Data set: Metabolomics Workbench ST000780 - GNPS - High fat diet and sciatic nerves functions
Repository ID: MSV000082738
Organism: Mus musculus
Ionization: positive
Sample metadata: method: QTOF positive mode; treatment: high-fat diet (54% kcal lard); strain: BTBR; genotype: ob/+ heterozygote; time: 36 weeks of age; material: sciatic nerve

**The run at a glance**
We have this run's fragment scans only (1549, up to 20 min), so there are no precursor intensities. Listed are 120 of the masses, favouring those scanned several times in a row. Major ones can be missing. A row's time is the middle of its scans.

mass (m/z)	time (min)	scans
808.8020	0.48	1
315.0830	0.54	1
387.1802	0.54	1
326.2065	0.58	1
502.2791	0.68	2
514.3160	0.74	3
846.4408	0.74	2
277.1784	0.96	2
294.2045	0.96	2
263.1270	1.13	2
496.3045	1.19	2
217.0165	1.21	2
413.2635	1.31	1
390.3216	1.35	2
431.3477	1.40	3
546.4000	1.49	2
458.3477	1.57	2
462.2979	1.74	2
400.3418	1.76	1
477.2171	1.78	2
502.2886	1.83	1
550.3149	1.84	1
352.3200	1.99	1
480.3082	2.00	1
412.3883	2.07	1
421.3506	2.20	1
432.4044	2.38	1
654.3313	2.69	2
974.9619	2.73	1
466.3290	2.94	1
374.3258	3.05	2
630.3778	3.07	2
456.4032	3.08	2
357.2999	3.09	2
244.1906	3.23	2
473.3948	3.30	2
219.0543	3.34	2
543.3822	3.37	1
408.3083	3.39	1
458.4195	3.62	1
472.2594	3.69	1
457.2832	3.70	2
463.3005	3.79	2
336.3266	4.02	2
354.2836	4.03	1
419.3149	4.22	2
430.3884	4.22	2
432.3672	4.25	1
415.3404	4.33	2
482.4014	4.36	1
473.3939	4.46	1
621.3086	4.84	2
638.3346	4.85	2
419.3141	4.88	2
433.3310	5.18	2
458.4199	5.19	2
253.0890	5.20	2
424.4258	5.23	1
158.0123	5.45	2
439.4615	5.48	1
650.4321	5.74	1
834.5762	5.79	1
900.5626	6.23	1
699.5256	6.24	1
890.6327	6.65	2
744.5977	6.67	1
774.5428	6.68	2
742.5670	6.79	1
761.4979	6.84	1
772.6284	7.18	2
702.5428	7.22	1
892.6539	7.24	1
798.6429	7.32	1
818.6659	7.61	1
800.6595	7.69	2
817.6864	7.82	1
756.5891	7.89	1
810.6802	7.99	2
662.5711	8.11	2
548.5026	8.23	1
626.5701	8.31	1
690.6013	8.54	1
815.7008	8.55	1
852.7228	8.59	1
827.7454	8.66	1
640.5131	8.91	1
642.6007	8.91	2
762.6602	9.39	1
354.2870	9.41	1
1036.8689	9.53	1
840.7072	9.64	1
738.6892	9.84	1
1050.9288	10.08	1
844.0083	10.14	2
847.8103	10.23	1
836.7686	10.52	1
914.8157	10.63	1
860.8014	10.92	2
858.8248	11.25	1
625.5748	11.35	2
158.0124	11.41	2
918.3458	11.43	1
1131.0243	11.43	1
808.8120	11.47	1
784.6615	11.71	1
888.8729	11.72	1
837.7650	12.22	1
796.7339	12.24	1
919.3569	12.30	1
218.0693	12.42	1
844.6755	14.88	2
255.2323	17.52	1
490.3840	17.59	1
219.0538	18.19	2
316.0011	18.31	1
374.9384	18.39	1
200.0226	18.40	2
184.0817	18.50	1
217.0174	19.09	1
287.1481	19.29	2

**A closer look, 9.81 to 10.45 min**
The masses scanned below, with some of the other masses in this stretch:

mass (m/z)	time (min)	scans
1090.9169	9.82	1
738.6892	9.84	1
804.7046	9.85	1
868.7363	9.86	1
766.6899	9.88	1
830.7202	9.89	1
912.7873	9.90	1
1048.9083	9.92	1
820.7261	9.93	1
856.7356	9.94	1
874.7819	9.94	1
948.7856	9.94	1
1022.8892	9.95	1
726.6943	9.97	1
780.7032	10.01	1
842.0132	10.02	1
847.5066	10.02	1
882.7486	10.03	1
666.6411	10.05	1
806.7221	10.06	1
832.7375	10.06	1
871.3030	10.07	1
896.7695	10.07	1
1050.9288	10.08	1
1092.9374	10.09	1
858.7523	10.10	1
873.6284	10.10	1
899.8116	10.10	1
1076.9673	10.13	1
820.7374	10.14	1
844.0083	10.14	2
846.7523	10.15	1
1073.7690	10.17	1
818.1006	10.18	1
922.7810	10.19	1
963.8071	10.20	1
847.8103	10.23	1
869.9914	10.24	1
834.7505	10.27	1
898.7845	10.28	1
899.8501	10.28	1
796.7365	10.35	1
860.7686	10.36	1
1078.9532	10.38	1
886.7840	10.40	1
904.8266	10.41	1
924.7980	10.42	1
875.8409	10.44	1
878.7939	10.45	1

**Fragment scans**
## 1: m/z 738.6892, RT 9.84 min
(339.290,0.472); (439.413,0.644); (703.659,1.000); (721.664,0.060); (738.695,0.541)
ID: Ion C46H92NO5+, likely [M+NH4]+ of C46H88O5; structure open. Confidence 1.00. Class: Glycerolipids.
Fragment ions:
  339.290 = C21H39O3+
  439.413 = C28H55O3+
  703.659 = C46H87O4+ loss of H2O + NH3
  738.695 = precursor

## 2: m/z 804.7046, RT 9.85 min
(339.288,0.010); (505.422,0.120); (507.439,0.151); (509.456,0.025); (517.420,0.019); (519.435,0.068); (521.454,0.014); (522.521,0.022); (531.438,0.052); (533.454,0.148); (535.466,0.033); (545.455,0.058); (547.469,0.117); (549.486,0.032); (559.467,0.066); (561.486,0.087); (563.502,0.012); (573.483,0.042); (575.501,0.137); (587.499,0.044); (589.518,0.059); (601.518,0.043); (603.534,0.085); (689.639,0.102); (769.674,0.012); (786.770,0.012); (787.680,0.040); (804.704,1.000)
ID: Level 3: TG 47:3 | C50H90O6 | [M+NH4]+.
Fragment ions:
  339.288 = C21H39O3+
  507.439 = C32H59O4+
  509.456 = C32H61O4+
  545.455 = C35H61O4+
  549.486 = C35H65O4+
  561.486 = C36H65O4+
  563.502 = C36H67O4+
  575.501 = C37H67O4+
  589.518 = C38H69O4+
  601.518 = C39H69O4+
  603.534 = C39H71O4+
  769.674 = C50H89O5+ loss of H2O + NH3
  787.680 = C50H91O6+ loss of NH3
  804.704 = precursor

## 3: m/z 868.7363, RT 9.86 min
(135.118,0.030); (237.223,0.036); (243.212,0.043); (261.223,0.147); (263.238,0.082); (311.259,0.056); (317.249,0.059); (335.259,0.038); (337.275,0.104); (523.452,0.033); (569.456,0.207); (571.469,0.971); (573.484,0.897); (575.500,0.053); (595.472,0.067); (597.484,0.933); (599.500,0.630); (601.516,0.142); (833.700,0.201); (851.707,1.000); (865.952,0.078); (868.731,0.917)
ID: Level 4: C55H98NO6+.
Fragment ions:
  243.212 = C18H27+
  261.223 = C18H29O+
  263.238 = C18H31O+
  311.259 = C19H35O3+
  317.249 = C21H33O2+
  337.275 = C21H37O3+
  569.456 = C37H61O4+
  595.472 = C39H63O4+
  601.516 = C39H69O4+
  833.700 = C55H93O5+ loss of H2O + NH3
  868.731 = precursor

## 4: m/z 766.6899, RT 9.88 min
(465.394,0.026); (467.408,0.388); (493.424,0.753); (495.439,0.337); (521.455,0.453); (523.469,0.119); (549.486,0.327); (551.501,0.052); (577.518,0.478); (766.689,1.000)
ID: triacylglycerol; TG 44:1; C47H88O6; [M+NH4]+.
Fragment ions:
  467.408 = C29H55O4+
  493.424 = C31H57O4+
  495.439 = C31H59O4+
  521.455 = C33H61O4+
  549.486 = C35H65O4+
  551.501 = C35H67O4+
  577.518 = C37H69O4+ loss of C10H23NO2
  766.689 = precursor

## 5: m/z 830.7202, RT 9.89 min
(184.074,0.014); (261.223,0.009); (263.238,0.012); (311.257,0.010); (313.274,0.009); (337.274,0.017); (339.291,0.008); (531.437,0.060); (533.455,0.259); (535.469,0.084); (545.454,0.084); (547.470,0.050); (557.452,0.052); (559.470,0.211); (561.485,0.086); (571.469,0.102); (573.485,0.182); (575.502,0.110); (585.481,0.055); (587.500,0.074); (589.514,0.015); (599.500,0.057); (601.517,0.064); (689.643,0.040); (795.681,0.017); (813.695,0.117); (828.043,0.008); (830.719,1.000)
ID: triacylglycerol; TG 49:4; C52H92O6; [M+NH4]+.
Fragment ions:
  263.238 = C18H31O+
  337.274 = C21H37O3+
  533.455 = C34H61O4+
  545.454 = C35H61O4+
  547.470 = C35H63O4+
  559.470 = C36H63O4+
  573.485 = C37H65O4+
  575.502 = C37H67O4+
  601.517 = C39H69O4+
  689.643 = C45H85O4+ loss of C7H11NO2
  813.695 = C52H93O6+ loss of NH3
  830.719 = precursor

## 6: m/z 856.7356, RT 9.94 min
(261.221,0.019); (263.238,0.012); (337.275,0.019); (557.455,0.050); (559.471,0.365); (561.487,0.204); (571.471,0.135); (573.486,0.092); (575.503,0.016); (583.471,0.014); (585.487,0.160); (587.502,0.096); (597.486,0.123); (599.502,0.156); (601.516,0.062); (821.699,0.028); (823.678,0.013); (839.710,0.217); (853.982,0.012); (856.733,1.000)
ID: Lipid: TG 51:5 (C54H94O6, [M+NH4]+).
Fragment ions:
  261.221 = C18H29O+
  337.275 = C21H37O3+
  557.455 = C36H61O4+
  559.471 = C36H63O4+
  561.487 = C36H65O4+
  571.471 = C37H63O4+
  573.486 = C37H65O4+
  575.503 = C37H67O4+
  585.487 = C38H65O4+
  587.502 = C38H67O4+
  597.486 = C39H65O4+
  599.502 = C39H67O4+
  821.699 = C54H93O5+ loss of H2O + NH3
  839.710 = C54H95O6+ loss of NH3
  856.733 = precursor

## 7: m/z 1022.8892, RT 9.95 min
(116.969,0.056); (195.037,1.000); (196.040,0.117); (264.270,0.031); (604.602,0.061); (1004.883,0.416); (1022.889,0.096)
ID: Ion C62H120NO9+, likely [M+H]+ of C62H119NO9; structure open. Confidence 0.85. Class: Sphingolipids. This scan alone may not settle the call.
Chance of each structure for C62H119NO9 [M+H]+:
  CCCCCCCCCCCCCC=CC(O)C(COC1OC(CO)C(O)C(O)C1OC(=O)CCCCCCCCCCCCCCC)NC(=O)CCCCCCCCCCCCCCCCCCCCC (in silico) (0.16)
  CCCCCCCCCCCCCC=CC(O)C(COC1OC(COC(=O)CCCCCCCCCCCCCCC)C(O)C(O)C1O)NC(=O)CCCCCCCCCCCCCCCCCCCCC (in silico) (0.03)
  something else (0.81)
Fragment ions:
  604.602 = C40H78NO2+
  1004.883 = C62H118NO8+ loss of H2O
  1022.889 = precursor

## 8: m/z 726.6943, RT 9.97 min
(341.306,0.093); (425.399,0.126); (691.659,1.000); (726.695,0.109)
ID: Best ion formula, uncertain: C45H92NO5+.
Fragment ions:
  341.306 = C21H41O3+
  425.399 = C27H53O3+
  691.659 = C45H87O4+ loss of H2O + NH3
  726.695 = precursor

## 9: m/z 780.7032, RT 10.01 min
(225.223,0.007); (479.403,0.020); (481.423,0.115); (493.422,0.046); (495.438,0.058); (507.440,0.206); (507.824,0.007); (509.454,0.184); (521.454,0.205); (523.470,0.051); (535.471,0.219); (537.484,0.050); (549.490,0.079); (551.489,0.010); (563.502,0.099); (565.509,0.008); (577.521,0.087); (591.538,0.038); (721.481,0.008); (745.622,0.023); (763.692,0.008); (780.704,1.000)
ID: [M+NH4]+ of TG 45:1, C48H90O6 (rule-based lipid annotation).
Fragment ions:
  481.423 = C30H57O4+
  507.440 = C32H59O4+
  523.470 = C33H63O4+
  535.471 = C34H63O4+
  549.490 = C35H65O4+
  563.502 = C36H67O4+
  577.521 = C37H69O4+
  591.538 = C38H71O4+ loss of C10H23NO2
  780.704 = precursor

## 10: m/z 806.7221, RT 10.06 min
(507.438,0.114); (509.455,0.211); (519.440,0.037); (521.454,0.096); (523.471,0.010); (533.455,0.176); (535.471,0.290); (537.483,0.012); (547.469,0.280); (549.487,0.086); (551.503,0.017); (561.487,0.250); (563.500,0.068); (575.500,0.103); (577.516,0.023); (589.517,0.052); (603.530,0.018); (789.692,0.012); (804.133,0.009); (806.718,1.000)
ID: [M+NH4]+ of TG 47:2, C50H92O6 (rule-based lipid annotation).
Fragment ions:
  509.455 = C32H61O4+
  519.440 = C33H59O4+
  521.454 = C33H61O4+
  533.455 = C34H61O4+
  535.471 = C34H63O4+
  549.487 = C35H65O4+
  551.503 = C35H67O4+
  561.487 = C36H65O4+
  589.517 = C38H69O4+
  806.718 = precursor

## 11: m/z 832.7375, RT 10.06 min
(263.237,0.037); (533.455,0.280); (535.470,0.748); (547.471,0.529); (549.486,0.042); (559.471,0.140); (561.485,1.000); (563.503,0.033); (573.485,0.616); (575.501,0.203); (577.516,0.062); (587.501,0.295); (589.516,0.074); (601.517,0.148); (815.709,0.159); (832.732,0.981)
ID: Lipid: TG 49:3 (C52H94O6, [M+NH4]+).
Fragment ions:
  533.455 = C34H61O4+
  535.470 = C34H63O4+
  547.471 = C35H63O4+
  549.486 = C35H65O4+
  559.471 = C36H63O4+
  573.485 = C37H65O4+
  575.501 = C37H67O4+
  587.501 = C38H67O4+
  589.516 = C38H69O4+
  601.517 = C39H69O4+
  815.709 = C52H95O6+ loss of NH3
  832.732 = precursor

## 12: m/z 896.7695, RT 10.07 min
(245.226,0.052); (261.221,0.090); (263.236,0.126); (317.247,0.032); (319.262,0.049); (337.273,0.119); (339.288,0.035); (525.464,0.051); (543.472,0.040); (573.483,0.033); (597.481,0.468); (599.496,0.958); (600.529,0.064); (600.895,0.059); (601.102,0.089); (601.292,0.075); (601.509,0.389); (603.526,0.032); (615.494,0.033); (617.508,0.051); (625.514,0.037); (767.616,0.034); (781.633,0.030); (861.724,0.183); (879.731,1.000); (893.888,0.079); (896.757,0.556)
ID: The ion is C57H102NO6+.

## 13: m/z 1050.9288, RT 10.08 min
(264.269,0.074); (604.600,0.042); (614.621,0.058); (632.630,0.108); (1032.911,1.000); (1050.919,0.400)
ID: The ion is C64H124NO9+. This scan alone may not settle the call.

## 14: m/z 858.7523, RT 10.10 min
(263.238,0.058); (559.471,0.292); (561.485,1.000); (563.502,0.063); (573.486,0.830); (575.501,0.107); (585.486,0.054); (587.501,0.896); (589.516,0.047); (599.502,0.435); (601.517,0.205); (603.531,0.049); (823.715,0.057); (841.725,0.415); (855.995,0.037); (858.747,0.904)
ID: triacylglycerol; TG 51:4; C54H96O6; [M+NH4]+.
Fragment ions:
  263.238 = C18H31O+
  559.471 = C36H63O4+
  563.502 = C36H67O4+
  573.486 = C37H65O4+
  575.501 = C37H67O4+
  585.486 = C38H65O4+
  587.501 = C38H67O4+
  599.502 = C39H67O4+
  601.517 = C39H69O4+
  823.715 = C54H95O5+ loss of H2O + NH3
  841.725 = C54H97O6+ loss of NH3
  858.747 = precursor

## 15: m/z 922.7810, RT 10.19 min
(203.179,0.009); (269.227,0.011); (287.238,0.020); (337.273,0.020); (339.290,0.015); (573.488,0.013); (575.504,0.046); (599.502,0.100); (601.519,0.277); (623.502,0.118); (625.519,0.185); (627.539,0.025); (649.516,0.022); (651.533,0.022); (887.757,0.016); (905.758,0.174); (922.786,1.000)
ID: [M+NH4]+ of TG 56:7, C59H100O6 (rule-based lipid annotation).
Fragment ions:
  269.227 = C20H29+
  287.238 = C20H31O+
  337.273 = C21H37O3+
  339.290 = C21H39O3+
  573.488 = C37H65O4+
  575.504 = C37H67O4+
  599.502 = C39H67O4+
  601.519 = C39H69O4+
  623.502 = C41H67O4+
  625.519 = C41H69O4+
  627.539 = C41H71O4+
  651.533 = C43H71O4+
  905.758 = C59H101O6+ loss of NH3
  922.786 = precursor

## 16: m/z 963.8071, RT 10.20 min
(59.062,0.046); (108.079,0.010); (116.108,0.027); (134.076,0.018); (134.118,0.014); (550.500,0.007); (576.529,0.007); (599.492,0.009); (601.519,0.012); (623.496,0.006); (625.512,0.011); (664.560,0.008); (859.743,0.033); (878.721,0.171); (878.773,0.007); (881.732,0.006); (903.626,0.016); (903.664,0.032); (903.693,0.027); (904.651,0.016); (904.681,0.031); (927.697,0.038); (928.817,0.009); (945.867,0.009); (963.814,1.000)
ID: The ion is C61H107N2O6+. Another ion of the same compound would help confirm this. Confidence 0.92.
Fragment ions:
  116.108 = C6H14NO+
  134.118 = C6H16NO2+
  550.500 = C38H64NO+
  859.743 = C60H95N2O+
  878.721 = C56H96NO6+ loss of C5H11N
  963.814 = precursor

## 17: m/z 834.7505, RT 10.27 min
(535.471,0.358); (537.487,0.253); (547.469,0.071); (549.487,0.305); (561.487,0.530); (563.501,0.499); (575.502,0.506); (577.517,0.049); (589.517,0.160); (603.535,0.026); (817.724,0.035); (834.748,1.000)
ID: [M+NH4]+ of TG 49:2, C52H96O6 (rule-based lipid annotation). Only the total of carbons and double bonds is known.
Fragment ions:
  535.471 = C34H63O4+
  537.487 = C34H65O4+
  549.487 = C35H65O4+
  561.487 = C36H65O4+
  563.501 = C36H67O4+
  575.502 = C37H67O4+
  577.517 = C37H69O4+
  589.517 = C38H69O4+
  603.535 = C39H71O4+
  817.724 = C52H97O6+ loss of NH3
  834.748 = precursor

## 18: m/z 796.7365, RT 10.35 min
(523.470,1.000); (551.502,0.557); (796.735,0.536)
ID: Lipid: TG 46:0 (C49H94O6, [M+NH4]+).
Fragment ions:
  523.470 = C33H63O4+
  551.502 = C35H67O4+
  796.735 = precursor

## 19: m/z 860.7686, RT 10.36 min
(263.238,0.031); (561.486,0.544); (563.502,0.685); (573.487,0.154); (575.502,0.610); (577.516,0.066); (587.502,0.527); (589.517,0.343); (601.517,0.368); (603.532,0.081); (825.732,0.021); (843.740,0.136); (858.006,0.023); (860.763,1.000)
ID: Lipid: TG 51:3 (C54H98O6, [M+NH4]+). Only the total of carbons and double bonds is known.
Fragment ions:
  263.238 = C18H31O+
  561.486 = C36H65O4+
  563.502 = C36H67O4+
  573.487 = C37H65O4+
  575.502 = C37H67O4+
  587.502 = C38H67O4+
  589.517 = C38H69O4+
  601.517 = C39H69O4+
  843.740 = C54H99O6+ loss of NH3
  860.763 = precursor

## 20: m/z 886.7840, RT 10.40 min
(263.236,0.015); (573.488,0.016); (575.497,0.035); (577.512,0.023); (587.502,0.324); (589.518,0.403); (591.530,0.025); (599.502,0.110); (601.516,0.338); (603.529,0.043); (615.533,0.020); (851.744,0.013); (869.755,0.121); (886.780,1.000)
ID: Level 3: TG 53:4 | C56H100O6 | [M+NH4]+.
Fragment ions:
  587.502 = C38H67O4+
  589.518 = C38H69O4+
  599.502 = C39H67O4+
  601.516 = C39H69O4+
  615.533 = C40H71O4+
  886.780 = precursor

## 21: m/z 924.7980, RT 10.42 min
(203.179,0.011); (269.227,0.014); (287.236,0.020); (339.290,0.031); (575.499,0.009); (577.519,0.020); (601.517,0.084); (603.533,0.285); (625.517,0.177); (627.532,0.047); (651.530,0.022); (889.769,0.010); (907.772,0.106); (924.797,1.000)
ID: Lipid: TG 56:6 (C59H102O6, [M+NH4]+).
Fragment ions:
  269.227 = C20H29+
  287.236 = C20H31O+
  339.290 = C21H39O3+
  577.519 = C37H69O4+
  601.517 = C39H69O4+
  603.533 = C39H71O4+
  625.517 = C41H69O4+
  627.532 = C41H71O4+
  907.772 = C59H103O6+ loss of NH3
  924.797 = precursor

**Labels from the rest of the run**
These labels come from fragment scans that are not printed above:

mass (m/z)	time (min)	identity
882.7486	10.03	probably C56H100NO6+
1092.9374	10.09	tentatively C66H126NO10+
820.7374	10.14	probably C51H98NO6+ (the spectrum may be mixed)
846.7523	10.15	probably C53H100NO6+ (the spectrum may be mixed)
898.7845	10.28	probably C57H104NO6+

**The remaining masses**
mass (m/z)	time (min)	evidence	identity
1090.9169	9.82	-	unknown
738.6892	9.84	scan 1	probably C46H88O5 [M+NH4]+
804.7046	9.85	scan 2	TG 47:3, C50H90O6 [M+NH4]+
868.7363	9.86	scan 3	C55H98NO6+
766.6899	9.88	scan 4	TG 44:1, C47H88O6 [M+NH4]+
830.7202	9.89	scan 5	TG 49:4, C52H92O6 [M+NH4]+
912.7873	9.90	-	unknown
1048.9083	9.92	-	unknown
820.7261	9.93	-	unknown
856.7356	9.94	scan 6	TG 51:5, C54H94O6 [M+NH4]+
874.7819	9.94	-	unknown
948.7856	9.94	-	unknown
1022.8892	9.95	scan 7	probably C62H119NO9 [M+H]+
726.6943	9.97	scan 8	tentatively C45H92NO5+
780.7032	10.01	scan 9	TG 45:1, C48H90O6 [M+NH4]+
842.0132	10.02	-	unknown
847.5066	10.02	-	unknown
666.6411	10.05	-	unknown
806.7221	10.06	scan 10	TG 47:2, C50H92O6 [M+NH4]+
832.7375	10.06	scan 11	TG 49:3, C52H94O6 [M+NH4]+
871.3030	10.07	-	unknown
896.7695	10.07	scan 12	probably C57H102NO6+
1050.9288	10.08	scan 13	probably C64H124NO9+
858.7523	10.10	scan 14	TG 51:4, C54H96O6 [M+NH4]+
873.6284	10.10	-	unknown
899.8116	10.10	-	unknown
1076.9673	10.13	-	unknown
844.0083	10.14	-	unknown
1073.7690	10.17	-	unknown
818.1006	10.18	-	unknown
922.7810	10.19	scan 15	TG 56:7, C59H100O6 [M+NH4]+
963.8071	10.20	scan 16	probably C61H107N2O6+
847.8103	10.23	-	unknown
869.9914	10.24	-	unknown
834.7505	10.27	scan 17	TG 49:2, C52H96O6 [M+NH4]+
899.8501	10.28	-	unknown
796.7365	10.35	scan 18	TG 46:0, C49H94O6 [M+NH4]+
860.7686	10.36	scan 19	TG 51:3, C54H98O6 [M+NH4]+
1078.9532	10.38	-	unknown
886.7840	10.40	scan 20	TG 53:4, C56H100O6 [M+NH4]+
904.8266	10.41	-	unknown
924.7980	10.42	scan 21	TG 56:6, C59H102O6 [M+NH4]+
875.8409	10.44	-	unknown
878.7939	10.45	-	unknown